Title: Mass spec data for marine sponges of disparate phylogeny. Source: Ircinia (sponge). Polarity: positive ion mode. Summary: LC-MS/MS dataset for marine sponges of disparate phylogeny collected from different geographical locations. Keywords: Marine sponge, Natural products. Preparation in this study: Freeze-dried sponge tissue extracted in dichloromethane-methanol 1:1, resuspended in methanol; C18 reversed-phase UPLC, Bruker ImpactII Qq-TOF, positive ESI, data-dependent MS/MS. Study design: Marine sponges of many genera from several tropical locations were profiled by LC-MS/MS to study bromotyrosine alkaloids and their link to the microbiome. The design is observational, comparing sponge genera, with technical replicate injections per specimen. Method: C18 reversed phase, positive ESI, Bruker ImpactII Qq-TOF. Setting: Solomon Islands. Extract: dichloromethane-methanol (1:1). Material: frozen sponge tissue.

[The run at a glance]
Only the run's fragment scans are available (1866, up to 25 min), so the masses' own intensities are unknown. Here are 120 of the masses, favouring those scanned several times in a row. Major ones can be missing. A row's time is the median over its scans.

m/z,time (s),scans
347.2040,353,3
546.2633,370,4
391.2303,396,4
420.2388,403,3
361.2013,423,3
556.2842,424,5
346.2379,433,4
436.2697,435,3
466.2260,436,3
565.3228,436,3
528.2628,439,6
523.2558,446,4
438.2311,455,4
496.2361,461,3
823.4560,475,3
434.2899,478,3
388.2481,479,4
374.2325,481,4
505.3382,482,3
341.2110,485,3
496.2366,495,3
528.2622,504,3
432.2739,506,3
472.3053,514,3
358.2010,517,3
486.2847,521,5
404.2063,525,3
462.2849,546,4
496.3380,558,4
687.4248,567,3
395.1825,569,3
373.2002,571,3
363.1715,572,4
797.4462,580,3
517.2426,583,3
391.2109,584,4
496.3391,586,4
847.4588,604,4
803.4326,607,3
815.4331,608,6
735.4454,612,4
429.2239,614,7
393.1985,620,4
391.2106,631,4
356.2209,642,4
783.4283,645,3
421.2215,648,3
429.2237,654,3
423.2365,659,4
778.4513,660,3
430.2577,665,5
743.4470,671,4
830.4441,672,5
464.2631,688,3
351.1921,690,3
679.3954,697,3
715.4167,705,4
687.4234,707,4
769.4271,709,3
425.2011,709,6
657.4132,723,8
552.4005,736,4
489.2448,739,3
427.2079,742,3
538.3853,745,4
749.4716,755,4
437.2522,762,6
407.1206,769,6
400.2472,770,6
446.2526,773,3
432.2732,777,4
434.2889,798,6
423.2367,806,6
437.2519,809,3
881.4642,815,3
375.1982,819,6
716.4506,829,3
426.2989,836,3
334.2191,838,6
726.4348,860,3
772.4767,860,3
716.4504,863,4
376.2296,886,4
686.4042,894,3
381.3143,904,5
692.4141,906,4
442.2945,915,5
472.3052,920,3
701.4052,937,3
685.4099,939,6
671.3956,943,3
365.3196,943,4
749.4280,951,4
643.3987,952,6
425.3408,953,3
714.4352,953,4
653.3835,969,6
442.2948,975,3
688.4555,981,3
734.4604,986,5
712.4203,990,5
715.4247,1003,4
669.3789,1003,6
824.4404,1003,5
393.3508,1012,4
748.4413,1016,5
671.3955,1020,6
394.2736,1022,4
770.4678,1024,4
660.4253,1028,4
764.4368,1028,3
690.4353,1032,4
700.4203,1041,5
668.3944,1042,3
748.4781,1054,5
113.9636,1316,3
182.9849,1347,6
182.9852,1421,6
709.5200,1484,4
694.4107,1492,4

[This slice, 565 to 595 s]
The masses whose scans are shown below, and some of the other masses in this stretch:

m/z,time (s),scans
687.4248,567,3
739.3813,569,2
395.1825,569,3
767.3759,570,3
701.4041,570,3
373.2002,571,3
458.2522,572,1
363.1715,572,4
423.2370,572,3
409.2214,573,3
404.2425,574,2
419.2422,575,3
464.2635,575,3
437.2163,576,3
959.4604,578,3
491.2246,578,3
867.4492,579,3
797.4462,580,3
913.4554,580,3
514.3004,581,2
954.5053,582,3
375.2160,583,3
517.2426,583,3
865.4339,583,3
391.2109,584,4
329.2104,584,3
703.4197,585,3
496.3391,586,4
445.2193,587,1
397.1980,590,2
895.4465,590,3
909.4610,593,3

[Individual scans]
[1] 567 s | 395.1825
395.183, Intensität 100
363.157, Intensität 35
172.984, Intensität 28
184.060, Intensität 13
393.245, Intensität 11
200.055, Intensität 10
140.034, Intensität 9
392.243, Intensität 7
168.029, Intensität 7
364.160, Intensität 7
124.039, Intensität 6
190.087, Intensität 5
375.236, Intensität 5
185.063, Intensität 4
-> Ion formula probably C22H28NaO5+.

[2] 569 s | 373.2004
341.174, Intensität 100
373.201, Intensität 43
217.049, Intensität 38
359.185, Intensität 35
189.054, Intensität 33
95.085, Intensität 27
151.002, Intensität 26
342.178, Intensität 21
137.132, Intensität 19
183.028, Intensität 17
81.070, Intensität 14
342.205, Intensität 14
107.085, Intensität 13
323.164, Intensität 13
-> Composition C22H29O5+; not identified further. (p = 0.97).
Fragment ions: 373.201: C22H29O5+ (precursor); 359.185: C21H27O5+; 341.174: C21H25O4+; 323.164: C21H23O3+; 217.049: C12H9O4+; 189.054: C11H9O3+; 183.028: C8H7O5+; 107.085: C8H11+; 95.085: C7H11+; 81.070: C6H9+

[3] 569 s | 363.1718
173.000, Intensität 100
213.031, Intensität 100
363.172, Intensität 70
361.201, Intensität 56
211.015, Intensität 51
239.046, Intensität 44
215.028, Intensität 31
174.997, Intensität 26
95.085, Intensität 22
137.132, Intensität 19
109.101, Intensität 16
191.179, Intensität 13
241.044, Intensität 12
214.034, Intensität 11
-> Composition C21H28ClO3+; not identified further. (p = 0.93).
Fragment ions: 363.172: C21H28ClO3+ (precursor); 239.046: C12H12ClO3+; 213.031: C10H10ClO3+; 211.015: C10H8ClO3+; 191.179: C14H23+; 173.000: C7H6ClO3+; 109.101: C8H13+; 95.085: C7H11+

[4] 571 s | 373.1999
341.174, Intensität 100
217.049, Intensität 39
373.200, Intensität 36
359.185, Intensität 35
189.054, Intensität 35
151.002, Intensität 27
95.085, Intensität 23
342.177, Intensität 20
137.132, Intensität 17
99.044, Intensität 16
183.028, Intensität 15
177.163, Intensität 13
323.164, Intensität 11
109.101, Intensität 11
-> Composition C22H29O5+; not identified further. (p = 0.97).
Fragment ions: 373.200: C22H29O5+ (precursor); 359.185: C21H27O5+; 341.174: C21H25O4+; 323.164: C21H23O3+; 217.049: C12H9O4+; 189.054: C11H9O3+; 183.028: C8H7O5+; 109.101: C8H13+; 99.044: C5H7O2+; 95.085: C7H11+

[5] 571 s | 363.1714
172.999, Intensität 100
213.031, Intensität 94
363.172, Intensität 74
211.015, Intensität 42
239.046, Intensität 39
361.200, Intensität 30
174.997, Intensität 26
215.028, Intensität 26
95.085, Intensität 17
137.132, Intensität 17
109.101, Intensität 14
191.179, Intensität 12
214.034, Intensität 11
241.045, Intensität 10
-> Composition C21H28ClO3+; not identified further. (p = 0.93).
Fragment ions: 363.172: C21H28ClO3+ (precursor); 239.046: C12H12ClO3+; 213.031: C10H10ClO3+; 211.015: C10H8ClO3+; 191.179: C14H23+; 172.999: C7H6ClO3+; 109.101: C8H13+; 95.085: C7H11+

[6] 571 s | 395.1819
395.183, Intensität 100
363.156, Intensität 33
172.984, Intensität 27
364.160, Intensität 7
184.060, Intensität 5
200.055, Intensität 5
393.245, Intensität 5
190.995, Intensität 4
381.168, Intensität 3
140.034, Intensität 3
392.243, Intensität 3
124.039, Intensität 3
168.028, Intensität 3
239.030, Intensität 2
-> Ion formula probably C22H28NaO5+. (p = 0.64).
Fragment ions: 395.183: C22H28NaO5+ (precursor); 381.168: C21H26NaO5+; 363.156: C21H24NaO4+; 239.030: C12H8NaO4+; 190.995: C7H4NaO5+

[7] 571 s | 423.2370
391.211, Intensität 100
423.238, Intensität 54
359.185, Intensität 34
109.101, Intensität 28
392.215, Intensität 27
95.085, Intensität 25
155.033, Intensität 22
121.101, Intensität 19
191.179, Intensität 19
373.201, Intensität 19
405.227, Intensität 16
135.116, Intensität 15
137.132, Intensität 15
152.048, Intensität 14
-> Ion C23H35O7+, likely [M+H]+ of C23H34O7; structure open. (p = 0.89).
Fragment ions: 423.238: C23H35O7+ (precursor); 405.227: C23H33O6+; 391.211: C22H31O6+; 373.201: C22H29O5+; 359.185: C21H27O5+; 191.179: C14H23+; 155.033: C7H7O4+; 135.116: C10H15+; 121.101: C9H13+; 109.101: C8H13+; 95.085: C7H11+

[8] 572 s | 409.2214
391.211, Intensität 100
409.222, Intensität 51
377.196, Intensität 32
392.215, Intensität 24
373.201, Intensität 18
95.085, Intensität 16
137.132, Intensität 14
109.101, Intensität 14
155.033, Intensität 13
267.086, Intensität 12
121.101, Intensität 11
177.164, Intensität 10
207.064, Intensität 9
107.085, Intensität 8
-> Ion C22H33O7+, likely [M+H]+ of C22H32O7; structure open. (p = 0.79).
Fragment ions: 409.222: C22H33O7+ (precursor); 391.211: C22H31O6+; 377.196: C21H29O6+; 373.201: C22H29O5+; 267.086: C13H15O6+; 207.064: C11H11O4+; 155.033: C7H7O4+; 121.101: C9H13+; 109.101: C8H13+; 107.085: C8H11+; 95.085: C7H11+

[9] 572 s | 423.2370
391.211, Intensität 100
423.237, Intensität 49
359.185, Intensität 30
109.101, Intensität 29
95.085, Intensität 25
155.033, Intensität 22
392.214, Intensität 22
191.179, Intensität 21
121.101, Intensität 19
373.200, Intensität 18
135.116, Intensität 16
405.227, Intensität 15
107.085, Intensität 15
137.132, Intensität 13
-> Ion C23H35O7+, likely [M+H]+ of C23H34O7; structure open. (p = 0.89).
Fragment ions: 423.237: C23H35O7+ (precursor); 405.227: C23H33O6+; 391.211: C22H31O6+; 373.200: C22H29O5+; 359.185: C21H27O5+; 191.179: C14H23+; 155.033: C7H7O4+; 135.116: C10H15+; 121.101: C9H13+; 109.101: C8H13+; 107.085: C8H11+; 95.085: C7H11+

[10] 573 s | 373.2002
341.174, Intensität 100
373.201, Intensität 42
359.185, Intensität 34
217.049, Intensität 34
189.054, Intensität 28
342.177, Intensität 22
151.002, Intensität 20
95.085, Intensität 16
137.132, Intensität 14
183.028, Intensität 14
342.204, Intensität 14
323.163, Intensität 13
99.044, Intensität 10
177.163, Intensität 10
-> Elutes with scan 8, and together they fit one molecule, C22H32O7, as [M+H]+ there and [M+H-2H2O]+ here. The ion is then C22H29O5+.
Fragment ions: 373.201: C22H29O5+ (precursor); 359.185: C21H27O5+; 341.174: C21H25O4+; 323.163: C21H23O3+; 217.049: C12H9O4+; 189.054: C11H9O3+; 183.028: C8H7O5+; 99.044: C5H7O2+; 95.085: C7H11+

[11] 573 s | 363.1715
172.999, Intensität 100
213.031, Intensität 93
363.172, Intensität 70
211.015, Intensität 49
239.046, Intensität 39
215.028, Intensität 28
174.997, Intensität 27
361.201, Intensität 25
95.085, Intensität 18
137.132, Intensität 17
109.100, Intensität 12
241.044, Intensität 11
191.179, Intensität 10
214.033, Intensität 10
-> Composition C21H28ClO3+; not identified further. (p = 0.93).
Fragment ions: 363.172: C21H28ClO3+ (precursor); 239.046: C12H12ClO3+; 213.031: C10H10ClO3+; 211.015: C10H8ClO3+; 191.179: C14H23+; 172.999: C7H6ClO3+; 109.100: C8H13+; 95.085: C7H11+

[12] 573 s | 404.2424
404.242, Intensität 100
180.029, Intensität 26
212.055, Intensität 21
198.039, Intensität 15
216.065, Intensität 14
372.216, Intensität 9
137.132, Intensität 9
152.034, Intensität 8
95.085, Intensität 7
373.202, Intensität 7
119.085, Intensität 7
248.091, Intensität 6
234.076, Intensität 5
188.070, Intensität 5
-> Neutral losses: CH4O to 372.216. Ranked ion formulas (unconfirmed): C23H34NO5+ 0.60. If C23H34NO5+: fragments: 373.202 C22H29O5+, 372.216 C22H30NO4+, 248.091 C13H14NO4+, 234.076 C12H12NO4+, 216.065 C12H10NO3+, 212.055 C9H10NO5+, 198.039 C8H8NO5+, 188.070 C11H10NO2+, 180.029 C8H6NO4+, 152.034 C7H6NO3+, 119.085 C9H11+, 95.085 C7H11+. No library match.

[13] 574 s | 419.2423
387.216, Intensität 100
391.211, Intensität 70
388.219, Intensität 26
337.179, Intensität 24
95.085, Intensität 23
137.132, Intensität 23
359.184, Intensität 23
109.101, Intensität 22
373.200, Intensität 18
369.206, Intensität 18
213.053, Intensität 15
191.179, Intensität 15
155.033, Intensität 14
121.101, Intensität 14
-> Ion C24H35O6+, likely [M+H]+ of C24H34O6; structure open. (p = 0.83).
Fragment ions: 391.211: C22H31O6+; 387.216: C23H31O5+; 373.200: C22H29O5+; 369.206: C23H29O4+; 359.184: C21H27O5+; 337.179: C22H25O3+; 213.053: C13H9O3+; 191.179: C14H23+; 155.033: C7H7O4+; 121.101: C9H13+; 109.101: C8H13+; 95.085: C7H11+

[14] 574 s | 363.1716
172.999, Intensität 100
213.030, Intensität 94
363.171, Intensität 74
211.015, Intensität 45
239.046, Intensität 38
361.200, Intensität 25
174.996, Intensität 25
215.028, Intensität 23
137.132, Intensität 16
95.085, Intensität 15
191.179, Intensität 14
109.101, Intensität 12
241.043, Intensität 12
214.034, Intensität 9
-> Composition C21H28ClO3+; not identified further. (p = 0.93).
Fragment ions: 363.171: C21H28ClO3+ (precursor); 239.046: C12H12ClO3+; 213.030: C10H10ClO3+; 211.015: C10H8ClO3+; 191.179: C14H23+; 172.999: C7H6ClO3+; 109.101: C8H13+; 95.085: C7H11+

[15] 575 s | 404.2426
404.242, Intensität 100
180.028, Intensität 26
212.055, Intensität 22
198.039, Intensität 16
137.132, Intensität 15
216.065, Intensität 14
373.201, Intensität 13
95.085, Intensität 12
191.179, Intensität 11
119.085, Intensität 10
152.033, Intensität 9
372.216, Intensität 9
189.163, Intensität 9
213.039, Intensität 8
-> Neutral losses: CH5N to 373.201, CH4O to 372.216. Ranked ion formulas (unconfirmed): C23H34NO5+ 0.61. If C23H34NO5+: peaks explained: 373.201 C22H29O5+, 372.216 C22H30NO4+, 216.065 C12H10NO3+, 212.055 C9H10NO5+, 198.039 C8H8NO5+, 191.179 C14H23+, 189.163 C14H21+, 180.028 C8H6NO4+, 152.033 C7H6NO3+, 119.085 C9H11+, 95.085 C7H11+. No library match.

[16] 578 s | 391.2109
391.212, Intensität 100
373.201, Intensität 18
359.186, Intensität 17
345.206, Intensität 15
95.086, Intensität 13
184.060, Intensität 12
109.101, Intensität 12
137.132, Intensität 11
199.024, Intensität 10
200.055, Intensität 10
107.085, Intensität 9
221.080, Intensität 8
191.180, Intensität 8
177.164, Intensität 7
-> Composition C22H31O6+; not identified further. (p = 0.90).
Fragment ions: 391.212: C22H31O6+ (precursor); 373.201: C22H29O5+; 359.186: C21H27O5+; 345.206: C21H29O4+; 221.080: C12H13O4+; 199.024: C8H7O6+; 191.180: C14H23+; 109.101: C8H13+; 107.085: C8H11+; 95.086: C7H11+

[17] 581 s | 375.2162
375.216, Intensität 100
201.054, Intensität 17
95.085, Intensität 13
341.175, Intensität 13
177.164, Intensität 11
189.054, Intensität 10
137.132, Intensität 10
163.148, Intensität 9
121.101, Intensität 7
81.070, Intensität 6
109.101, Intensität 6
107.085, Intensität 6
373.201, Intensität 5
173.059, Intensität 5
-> Composition C22H31O5+; not identified further. (p = 1.00).
Fragment ions: 375.216: C22H31O5+ (precursor); 341.175: C21H25O4+; 201.054: C12H9O3+; 189.054: C11H9O3+; 173.059: C11H9O2+; 163.148: C12H19+; 121.101: C9H13+; 109.101: C8H13+; 107.085: C8H11+; 95.085: C7H11+; 81.070: C6H9+

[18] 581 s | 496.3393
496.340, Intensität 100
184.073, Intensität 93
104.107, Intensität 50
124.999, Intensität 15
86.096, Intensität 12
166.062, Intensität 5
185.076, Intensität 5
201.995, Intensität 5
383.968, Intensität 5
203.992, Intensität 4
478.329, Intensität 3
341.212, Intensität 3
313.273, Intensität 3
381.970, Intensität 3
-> Lipid: LPC 16:0 (C24H50NO7P, [M+H]+). The spectrum gives chain length, not branching or attachment site.
Fragment ions: 496.340: C24H51NO7P+ (precursor); 184.073: C5H15NO4P+; 166.062: C5H13NO3P+; 124.999: C2H6O4P+; 104.107: C5H14NO+; 86.096: C5H12N+

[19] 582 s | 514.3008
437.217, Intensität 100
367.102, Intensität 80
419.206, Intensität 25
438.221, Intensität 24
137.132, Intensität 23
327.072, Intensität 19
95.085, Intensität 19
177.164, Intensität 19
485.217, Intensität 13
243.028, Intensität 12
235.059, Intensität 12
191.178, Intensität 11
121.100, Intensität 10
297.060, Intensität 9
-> Low-mass fragments fit 95.085 C7H11+. No formula scored well. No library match.

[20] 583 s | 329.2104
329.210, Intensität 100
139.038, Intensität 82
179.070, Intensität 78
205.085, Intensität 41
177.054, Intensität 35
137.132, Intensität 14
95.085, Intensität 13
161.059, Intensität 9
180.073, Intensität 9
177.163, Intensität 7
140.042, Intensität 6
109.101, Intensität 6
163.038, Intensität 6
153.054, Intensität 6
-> Composition C21H29O3+; not identified further. (p = 0.97).
Fragment ions: 329.210: C21H29O3+ (precursor); 205.085: C12H13O3+; 179.070: C10H11O3+; 177.054: C10H9O3+; 163.038: C9H7O3+; 161.059: C10H9O2+; 153.054: C8H9O3+; 139.038: C7H7O3+; 109.101: C8H13+; 95.085: C7H11+

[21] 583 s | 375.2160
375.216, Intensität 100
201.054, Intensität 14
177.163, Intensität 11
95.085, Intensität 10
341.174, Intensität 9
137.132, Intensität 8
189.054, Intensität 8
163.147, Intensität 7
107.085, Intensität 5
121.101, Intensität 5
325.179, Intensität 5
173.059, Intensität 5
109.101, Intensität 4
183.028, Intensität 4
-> Composition C22H31O5+; not identified further. (p = 1.00).
Fragment ions: 375.216: C22H31O5+ (precursor); 341.174: C21H25O4+; 325.179: C21H25O3+; 201.054: C12H9O3+; 189.054: C11H9O3+; 183.028: C8H7O5+; 173.059: C11H9O2+; 163.147: C12H19+; 121.101: C9H13+; 109.101: C8H13+; 107.085: C8H11+; 95.085: C7H11+

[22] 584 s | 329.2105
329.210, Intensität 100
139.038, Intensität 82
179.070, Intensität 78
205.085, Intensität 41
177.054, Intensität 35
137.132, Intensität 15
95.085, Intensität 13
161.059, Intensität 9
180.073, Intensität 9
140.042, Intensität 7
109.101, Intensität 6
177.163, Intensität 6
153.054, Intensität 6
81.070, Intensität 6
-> Composition C21H29O3+; not identified further. (p = 0.97).
Fragment ions: 329.210: C21H29O3+ (precursor); 205.085: C12H13O3+; 179.070: C10H11O3+; 177.054: C10H9O3+; 161.059: C10H9O2+; 153.054: C8H9O3+; 139.038: C7H7O3+; 109.101: C8H13+; 95.085: C7H11+; 81.070: C6H9+

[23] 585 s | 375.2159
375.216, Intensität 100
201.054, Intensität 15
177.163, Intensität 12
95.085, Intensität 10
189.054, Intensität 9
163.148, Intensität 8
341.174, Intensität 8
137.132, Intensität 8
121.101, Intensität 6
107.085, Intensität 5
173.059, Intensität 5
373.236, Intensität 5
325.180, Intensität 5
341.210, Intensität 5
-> Ion C22H31O5+, likely [M+H]+ of C22H30O5; structure open. (p = 0.95).
Fragment ions: 375.216: C22H31O5+ (precursor); 341.174: C21H25O4+; 325.180: C21H25O3+; 201.054: C12H9O3+; 189.054: C11H9O3+; 173.059: C11H9O2+; 163.148: C12H19+; 121.101: C9H13+; 107.085: C8H11+; 95.085: C7H11+

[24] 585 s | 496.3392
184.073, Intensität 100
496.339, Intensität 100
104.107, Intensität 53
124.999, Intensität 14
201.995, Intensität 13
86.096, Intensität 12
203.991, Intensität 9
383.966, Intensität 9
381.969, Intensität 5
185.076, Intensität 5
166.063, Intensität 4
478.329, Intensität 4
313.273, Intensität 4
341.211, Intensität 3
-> Fragments are those of a lysophosphatidylcholine. Mass fits LPC 16:0, C24H50NO7P, as [M+H]+. Branching and the place of the chain on the backbone are not determined.
Fragment ions: 496.339: C24H51NO7P+ (precursor); 184.073: C5H15NO4P+; 124.999: C2H6O4P+; 104.107: C5H14NO+; 86.096: C5H12N+

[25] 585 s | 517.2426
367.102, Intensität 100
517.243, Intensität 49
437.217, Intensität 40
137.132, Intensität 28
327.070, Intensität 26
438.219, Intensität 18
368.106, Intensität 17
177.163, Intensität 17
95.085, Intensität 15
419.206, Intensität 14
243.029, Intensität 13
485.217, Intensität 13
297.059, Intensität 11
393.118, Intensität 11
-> Neutral losses: CH4O to 485.217. Low-mass fragments fit 95.085 C7H11+. No formula scored well. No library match.

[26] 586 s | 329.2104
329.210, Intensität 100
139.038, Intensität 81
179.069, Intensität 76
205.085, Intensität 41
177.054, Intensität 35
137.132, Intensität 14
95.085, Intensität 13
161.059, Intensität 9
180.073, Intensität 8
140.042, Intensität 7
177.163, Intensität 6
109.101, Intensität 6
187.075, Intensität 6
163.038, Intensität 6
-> Composition C21H29O3+; not identified further. (p = 0.97).
Fragment ions: 329.210: C21H29O3+ (precursor); 205.085: C12H13O3+; 187.075: C12H11O2+; 179.069: C10H11O3+; 177.054: C10H9O3+; 163.038: C9H7O3+; 161.059: C10H9O2+; 139.038: C7H7O3+; 109.101: C8H13+; 95.085: C7H11+

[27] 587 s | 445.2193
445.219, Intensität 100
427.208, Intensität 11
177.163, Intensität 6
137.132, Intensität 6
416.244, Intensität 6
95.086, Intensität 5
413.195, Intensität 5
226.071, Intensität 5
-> Ion formula probably C23H34NaO7+. A better scan would help confirm this. (p = 0.82).
Possible structures for C23H34O7 [M+Na]+ (probability): 11% COCC1C(=O)C23C(O)CC4C(C)(COC(C)=O)CCCC4(C)C2C(=O)CC1C3O; 89% not listed
Fragment ions: 445.219: C23H34NaO7+ (precursor); 427.208: C23H32NaO6+; 413.195: C22H30NaO6+; 95.086: C7H11+

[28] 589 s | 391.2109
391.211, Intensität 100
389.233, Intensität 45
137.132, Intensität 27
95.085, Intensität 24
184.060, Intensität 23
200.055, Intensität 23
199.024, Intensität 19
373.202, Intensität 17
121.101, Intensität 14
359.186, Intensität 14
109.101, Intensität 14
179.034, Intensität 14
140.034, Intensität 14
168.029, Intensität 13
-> Ion C22H31O6+, likely [M+H]+ of C22H30O6; structure open. (p = 0.76).
Fragment ions: 391.211: C22H31O6+ (precursor); 373.202: C22H29O5+; 359.186: C21H27O5+; 199.024: C8H7O6+; 179.034: C9H7O4+; 121.101: C9H13+; 109.101: C8H13+; 95.085: C7H11+

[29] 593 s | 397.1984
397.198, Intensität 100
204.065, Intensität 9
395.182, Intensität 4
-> Ion formula probably C22H30NaO5+. A better scan would help confirm this.

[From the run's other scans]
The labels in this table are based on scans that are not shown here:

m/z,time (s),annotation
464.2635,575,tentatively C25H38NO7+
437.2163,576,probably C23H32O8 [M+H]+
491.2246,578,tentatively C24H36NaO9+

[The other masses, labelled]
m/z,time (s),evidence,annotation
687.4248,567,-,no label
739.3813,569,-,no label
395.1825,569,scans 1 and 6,tentatively C22H28NaO5+
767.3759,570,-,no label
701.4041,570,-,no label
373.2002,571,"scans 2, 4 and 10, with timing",probably [M+H-2H2O]+ of the molecule that gives 409.2214 (C22H32O7)
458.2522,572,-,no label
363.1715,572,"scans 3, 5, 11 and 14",C21H28ClO3+
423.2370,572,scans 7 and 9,probably C23H34O7 [M+H]+
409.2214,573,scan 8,probably C22H32O7 [M+H]+
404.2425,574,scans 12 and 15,no label
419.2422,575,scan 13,probably C24H34O6 [M+H]+
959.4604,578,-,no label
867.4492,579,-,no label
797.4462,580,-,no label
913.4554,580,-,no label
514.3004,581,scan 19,no label
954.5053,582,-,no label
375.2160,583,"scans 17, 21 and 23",probably C22H30O5 [M+H]+
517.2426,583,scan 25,no label
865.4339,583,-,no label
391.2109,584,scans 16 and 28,probably C22H30O6 [M+H]+
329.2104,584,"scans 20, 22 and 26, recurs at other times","C21H29O3+ (perhaps background, or a peak's tail)"
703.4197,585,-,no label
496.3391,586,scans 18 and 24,"LPC 16:0, C24H50NO7P [M+H]+"
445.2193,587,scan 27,tentatively C23H34NaO7+
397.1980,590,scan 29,tentatively C22H30NaO5+
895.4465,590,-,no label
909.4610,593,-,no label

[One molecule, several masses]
- At 573 s, 2 masses probably come from one molecule, C22H32O7: 409.2214 [M+H]+ and 373.2002 [M+H-2H2O]+.